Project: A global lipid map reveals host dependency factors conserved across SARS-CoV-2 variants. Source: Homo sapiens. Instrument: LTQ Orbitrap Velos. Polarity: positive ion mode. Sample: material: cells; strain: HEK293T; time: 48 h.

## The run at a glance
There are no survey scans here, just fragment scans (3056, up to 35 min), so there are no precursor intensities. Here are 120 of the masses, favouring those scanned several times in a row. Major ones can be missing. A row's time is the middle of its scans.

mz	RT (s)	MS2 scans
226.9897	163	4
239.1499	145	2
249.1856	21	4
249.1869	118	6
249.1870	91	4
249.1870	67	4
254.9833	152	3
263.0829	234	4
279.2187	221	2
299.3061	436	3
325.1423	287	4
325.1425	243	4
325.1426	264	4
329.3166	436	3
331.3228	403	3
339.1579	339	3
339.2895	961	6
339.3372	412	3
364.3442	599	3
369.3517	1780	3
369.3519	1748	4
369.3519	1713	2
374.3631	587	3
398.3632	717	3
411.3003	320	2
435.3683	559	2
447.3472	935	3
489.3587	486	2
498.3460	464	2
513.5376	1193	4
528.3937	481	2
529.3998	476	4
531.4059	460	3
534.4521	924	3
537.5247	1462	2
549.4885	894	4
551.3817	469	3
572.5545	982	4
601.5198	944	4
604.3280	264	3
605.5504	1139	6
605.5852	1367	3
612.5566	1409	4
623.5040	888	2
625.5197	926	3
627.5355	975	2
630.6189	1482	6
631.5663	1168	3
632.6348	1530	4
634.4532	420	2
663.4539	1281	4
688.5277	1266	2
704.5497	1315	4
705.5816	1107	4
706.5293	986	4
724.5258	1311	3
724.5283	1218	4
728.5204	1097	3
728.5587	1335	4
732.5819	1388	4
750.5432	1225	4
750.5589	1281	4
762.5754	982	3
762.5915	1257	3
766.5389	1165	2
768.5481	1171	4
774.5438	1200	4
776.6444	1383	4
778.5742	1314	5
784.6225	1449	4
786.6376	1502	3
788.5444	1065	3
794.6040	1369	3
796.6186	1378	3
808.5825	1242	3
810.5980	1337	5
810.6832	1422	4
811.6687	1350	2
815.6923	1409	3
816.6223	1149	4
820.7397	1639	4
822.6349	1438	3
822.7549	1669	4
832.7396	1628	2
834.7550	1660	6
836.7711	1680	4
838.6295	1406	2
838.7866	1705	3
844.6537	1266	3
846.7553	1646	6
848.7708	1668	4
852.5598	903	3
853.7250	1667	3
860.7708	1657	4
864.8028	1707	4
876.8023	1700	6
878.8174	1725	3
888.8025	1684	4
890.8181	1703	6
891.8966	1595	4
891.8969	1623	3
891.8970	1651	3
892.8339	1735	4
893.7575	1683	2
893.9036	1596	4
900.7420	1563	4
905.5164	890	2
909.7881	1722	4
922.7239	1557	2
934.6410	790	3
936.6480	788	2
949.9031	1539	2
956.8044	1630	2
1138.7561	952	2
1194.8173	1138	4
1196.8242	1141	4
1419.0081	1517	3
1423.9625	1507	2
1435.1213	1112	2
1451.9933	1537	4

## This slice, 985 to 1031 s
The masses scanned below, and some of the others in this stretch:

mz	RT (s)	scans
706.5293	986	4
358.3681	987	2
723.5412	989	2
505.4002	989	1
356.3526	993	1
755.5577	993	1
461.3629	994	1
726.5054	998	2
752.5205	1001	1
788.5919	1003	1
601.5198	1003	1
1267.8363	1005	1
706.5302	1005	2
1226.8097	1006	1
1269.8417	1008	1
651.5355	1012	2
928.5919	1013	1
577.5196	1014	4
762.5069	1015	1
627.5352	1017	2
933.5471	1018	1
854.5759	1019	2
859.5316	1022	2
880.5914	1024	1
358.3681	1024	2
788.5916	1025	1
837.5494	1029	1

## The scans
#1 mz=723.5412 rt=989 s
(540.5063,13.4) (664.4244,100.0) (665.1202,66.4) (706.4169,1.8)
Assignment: Ion formula C39H77N2NaO6P+; adduct and structure open. This scan alone may not settle the call. Much of the strong signal is not assigned to this ion.

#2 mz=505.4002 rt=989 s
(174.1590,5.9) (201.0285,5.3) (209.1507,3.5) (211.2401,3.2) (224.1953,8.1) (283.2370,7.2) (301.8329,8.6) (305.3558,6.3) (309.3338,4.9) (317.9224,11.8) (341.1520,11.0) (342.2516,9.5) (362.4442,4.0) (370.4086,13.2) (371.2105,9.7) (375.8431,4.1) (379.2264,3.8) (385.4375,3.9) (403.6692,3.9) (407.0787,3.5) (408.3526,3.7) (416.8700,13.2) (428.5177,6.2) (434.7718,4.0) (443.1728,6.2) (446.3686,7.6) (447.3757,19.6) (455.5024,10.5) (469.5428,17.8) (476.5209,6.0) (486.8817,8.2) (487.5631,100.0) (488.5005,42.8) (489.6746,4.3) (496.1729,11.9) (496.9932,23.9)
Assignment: Tentative composition C30H53N2O4+. This scan alone may not settle the call. Much of the strong signal is not assigned to this ion.

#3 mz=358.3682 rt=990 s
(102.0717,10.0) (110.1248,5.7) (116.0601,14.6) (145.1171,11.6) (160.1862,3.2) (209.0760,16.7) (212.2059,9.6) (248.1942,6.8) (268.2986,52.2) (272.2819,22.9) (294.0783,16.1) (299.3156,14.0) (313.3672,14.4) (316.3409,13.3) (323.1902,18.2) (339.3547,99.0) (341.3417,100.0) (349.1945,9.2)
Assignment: Precursor loses NH3 to 341.3417. Ion formula C22H48NO2+; adduct and structure open. Much of the strong signal is not assigned to this ion.

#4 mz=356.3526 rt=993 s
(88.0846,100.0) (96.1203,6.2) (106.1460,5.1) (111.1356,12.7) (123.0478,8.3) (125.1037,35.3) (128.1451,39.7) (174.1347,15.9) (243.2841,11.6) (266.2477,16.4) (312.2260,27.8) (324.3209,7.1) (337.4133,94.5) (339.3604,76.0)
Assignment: Ion formula C22H46NO2+; adduct and structure open. Much of the strong signal is not assigned to this ion.

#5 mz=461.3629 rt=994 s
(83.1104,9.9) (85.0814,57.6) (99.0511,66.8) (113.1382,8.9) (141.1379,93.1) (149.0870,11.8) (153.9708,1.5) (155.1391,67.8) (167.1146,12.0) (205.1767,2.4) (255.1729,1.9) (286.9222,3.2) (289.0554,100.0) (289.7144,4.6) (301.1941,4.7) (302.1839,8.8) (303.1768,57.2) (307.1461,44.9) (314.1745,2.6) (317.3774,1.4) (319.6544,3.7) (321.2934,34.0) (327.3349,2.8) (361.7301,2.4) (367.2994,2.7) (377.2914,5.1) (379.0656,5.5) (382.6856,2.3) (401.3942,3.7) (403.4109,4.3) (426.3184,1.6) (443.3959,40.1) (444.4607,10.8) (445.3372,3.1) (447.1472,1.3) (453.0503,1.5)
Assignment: Tentative composition C29H49O4+. This scan alone may not settle the call. Much of the strong signal is not assigned to this ion.

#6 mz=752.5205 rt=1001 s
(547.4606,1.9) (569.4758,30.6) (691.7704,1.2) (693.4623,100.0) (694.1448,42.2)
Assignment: Tentative composition C40H76NNaO8P+. This scan alone may not settle the call. Much of the strong signal is not assigned to this ion.

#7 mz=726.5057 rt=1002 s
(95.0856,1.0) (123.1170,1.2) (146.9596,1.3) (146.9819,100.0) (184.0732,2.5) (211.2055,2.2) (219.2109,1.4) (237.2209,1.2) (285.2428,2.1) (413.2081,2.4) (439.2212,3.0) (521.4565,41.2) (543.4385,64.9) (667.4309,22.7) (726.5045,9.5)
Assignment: Precursor loses C3H9N to 667.4309. Peaks explained: 543.4385 C33H60NaO4+, 146.9819 C2H5NaO4P+. C38H74NNaO8P+; most likely C38H74NO8P as [M+Na]+. No structure assigned. Likely class: Glycerophospholipids.

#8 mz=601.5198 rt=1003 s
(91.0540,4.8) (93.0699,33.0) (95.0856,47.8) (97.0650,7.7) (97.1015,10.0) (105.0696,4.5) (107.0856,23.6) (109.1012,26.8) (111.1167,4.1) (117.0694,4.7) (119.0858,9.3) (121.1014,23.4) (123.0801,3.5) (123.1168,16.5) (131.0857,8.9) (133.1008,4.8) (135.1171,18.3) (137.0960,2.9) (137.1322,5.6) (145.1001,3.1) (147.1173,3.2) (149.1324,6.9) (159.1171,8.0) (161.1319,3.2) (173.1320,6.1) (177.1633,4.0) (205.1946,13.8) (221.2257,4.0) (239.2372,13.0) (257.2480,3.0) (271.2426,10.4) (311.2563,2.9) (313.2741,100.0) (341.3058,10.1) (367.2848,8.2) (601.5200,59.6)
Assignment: Fragments: 313.2741 C19H37O3+, 121.1014 C9H13+, 109.1012 C8H13+, 107.0856 C8H11+, 95.0856 C7H11+, 93.0699 C7H9+. Tentative composition C39H69O4+.

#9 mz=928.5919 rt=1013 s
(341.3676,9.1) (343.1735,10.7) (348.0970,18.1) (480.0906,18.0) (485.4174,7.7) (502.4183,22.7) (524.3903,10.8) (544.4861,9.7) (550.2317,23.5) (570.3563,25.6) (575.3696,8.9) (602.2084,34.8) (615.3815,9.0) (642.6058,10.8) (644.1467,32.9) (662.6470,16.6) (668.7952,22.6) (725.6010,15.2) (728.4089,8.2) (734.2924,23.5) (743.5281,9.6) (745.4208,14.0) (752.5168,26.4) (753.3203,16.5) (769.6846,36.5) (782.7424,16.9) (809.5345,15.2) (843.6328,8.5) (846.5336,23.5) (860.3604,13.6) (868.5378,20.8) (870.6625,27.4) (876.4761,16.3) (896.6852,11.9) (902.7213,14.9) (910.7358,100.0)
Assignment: Tentative composition C49H87NO13P+. This scan alone may not settle the call.

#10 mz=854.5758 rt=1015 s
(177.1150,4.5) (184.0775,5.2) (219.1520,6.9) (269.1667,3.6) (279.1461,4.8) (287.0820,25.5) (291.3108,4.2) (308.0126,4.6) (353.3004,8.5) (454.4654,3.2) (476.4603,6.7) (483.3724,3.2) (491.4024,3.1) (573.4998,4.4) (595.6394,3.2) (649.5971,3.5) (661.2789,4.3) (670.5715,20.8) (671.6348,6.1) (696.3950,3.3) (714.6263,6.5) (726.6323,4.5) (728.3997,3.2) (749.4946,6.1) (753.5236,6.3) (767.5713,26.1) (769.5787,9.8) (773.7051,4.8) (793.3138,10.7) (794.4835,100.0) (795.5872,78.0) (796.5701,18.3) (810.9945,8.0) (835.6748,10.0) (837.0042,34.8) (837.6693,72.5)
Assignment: Assigned product ions: 796.5701 C41H83NO11P+, 749.4946 C39H74O11P+, 714.6263 C42H84NO7+. Tentative composition C43H85NO13P+.

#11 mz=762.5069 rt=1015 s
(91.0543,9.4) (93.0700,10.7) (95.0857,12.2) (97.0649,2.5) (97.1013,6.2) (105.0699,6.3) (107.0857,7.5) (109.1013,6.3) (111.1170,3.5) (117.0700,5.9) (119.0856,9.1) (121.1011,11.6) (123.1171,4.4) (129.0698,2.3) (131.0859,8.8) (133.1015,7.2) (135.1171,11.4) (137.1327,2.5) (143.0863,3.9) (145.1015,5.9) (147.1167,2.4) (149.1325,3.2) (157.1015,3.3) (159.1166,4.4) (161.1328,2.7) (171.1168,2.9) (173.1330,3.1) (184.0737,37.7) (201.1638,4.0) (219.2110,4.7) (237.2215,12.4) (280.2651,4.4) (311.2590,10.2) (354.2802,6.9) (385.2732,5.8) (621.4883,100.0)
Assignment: Peaks explained: 621.4883 C41H65O4+, 237.2215 C16H29O+, 184.0737 C5H15NO4P+, 135.1171 C10H15+, 121.1011 C9H13+, 95.0857 C7H11+. Ion formula C43H73NO8P+; adduct and structure open.

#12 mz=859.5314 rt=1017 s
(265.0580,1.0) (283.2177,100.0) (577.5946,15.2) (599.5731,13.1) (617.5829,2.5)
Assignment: Tentative composition C43H81NaO13P+. This scan alone may not settle the call.

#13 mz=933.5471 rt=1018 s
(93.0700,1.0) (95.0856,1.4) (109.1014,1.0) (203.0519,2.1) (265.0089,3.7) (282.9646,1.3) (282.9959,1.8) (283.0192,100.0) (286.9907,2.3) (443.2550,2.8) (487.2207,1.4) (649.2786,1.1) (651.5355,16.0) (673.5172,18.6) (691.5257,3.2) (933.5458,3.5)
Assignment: Assigned product ions: 651.5355 C43H71O4+, 283.0192 C6H13NaO9P+. [M+Na]+ of PI 40:6, C49H83O13P.

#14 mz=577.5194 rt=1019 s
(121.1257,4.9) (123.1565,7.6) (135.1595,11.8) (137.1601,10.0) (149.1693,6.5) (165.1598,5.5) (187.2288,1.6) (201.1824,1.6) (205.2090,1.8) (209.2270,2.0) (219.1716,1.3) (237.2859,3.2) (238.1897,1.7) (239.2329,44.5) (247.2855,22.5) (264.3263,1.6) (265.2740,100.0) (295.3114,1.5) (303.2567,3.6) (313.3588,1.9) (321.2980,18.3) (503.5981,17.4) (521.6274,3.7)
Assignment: Tentative composition C37H69O4+. This scan alone may not settle the call. Much of the strong signal is not assigned to this ion.

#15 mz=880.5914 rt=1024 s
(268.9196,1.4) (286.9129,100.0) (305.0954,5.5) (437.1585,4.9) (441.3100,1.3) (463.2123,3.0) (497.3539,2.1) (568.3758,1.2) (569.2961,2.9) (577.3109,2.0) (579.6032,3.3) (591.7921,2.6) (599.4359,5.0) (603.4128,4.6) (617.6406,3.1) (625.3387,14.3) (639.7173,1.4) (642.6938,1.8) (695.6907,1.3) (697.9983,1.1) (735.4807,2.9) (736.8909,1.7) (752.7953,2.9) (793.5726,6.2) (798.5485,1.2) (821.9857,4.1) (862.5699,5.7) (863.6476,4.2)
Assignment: Tentative composition C45H87NO13P+. This scan alone may not settle the call. Much of the strong signal is not assigned to this ion.

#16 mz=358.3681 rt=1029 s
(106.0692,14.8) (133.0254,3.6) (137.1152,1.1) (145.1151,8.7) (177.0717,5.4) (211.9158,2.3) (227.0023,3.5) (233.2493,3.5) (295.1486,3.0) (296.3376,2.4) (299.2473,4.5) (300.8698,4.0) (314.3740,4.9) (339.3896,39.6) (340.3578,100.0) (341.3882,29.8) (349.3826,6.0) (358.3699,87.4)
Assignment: Precursor loses H2O to 340.3578. Tentative composition C22H48NO2+.

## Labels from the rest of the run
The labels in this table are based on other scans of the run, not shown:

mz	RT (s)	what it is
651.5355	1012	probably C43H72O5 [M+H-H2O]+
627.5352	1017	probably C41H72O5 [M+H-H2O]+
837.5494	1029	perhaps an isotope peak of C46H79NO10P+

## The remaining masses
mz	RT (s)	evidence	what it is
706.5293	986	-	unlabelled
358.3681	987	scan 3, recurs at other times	probably C22H48NO2+ (the spectrum may be mixed) (perhaps background, or a peak's tail)
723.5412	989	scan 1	probably C39H77N2NaO6P+ (the spectrum may be mixed)
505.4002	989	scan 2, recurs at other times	tentatively C30H53N2O4+ (the spectrum may be mixed) (perhaps background, or a peak's tail)
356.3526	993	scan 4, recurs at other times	probably C22H46NO2+ (the spectrum may be mixed) (perhaps background, or a peak's tail)
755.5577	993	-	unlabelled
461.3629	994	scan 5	tentatively C29H49O4+ (the spectrum may be mixed)
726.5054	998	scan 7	probably C38H74NO8P [M+Na]+
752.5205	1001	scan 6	tentatively C40H76NNaO8P+ (the spectrum may be mixed)
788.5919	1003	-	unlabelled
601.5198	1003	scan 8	tentatively C39H69O4+
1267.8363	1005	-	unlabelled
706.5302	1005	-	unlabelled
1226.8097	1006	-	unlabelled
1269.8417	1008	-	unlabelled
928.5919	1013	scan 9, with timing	probably [M+NH4]+ of the molecule that gives 933.5471 (PI 40:6)
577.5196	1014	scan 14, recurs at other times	tentatively C37H69O4+ (the spectrum may be mixed) (perhaps background, or a peak's tail)
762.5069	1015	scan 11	C43H73NO8P+
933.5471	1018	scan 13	PI 40:6, C49H83O13P [M+Na]+
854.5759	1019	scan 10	tentatively C43H85NO13P+
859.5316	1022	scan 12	tentatively C43H81NaO13P+
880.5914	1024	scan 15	tentatively C45H87NO13P+ (the spectrum may be mixed)
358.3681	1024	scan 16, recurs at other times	tentatively C22H48NO2+ (perhaps background, or a peak's tail)
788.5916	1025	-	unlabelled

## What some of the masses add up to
- At 1018 s, 2 masses probably come from one molecule, PI 40:6 (C49H83O13P): 933.5471 [M+Na]+ and 928.5919 [M+NH4]+.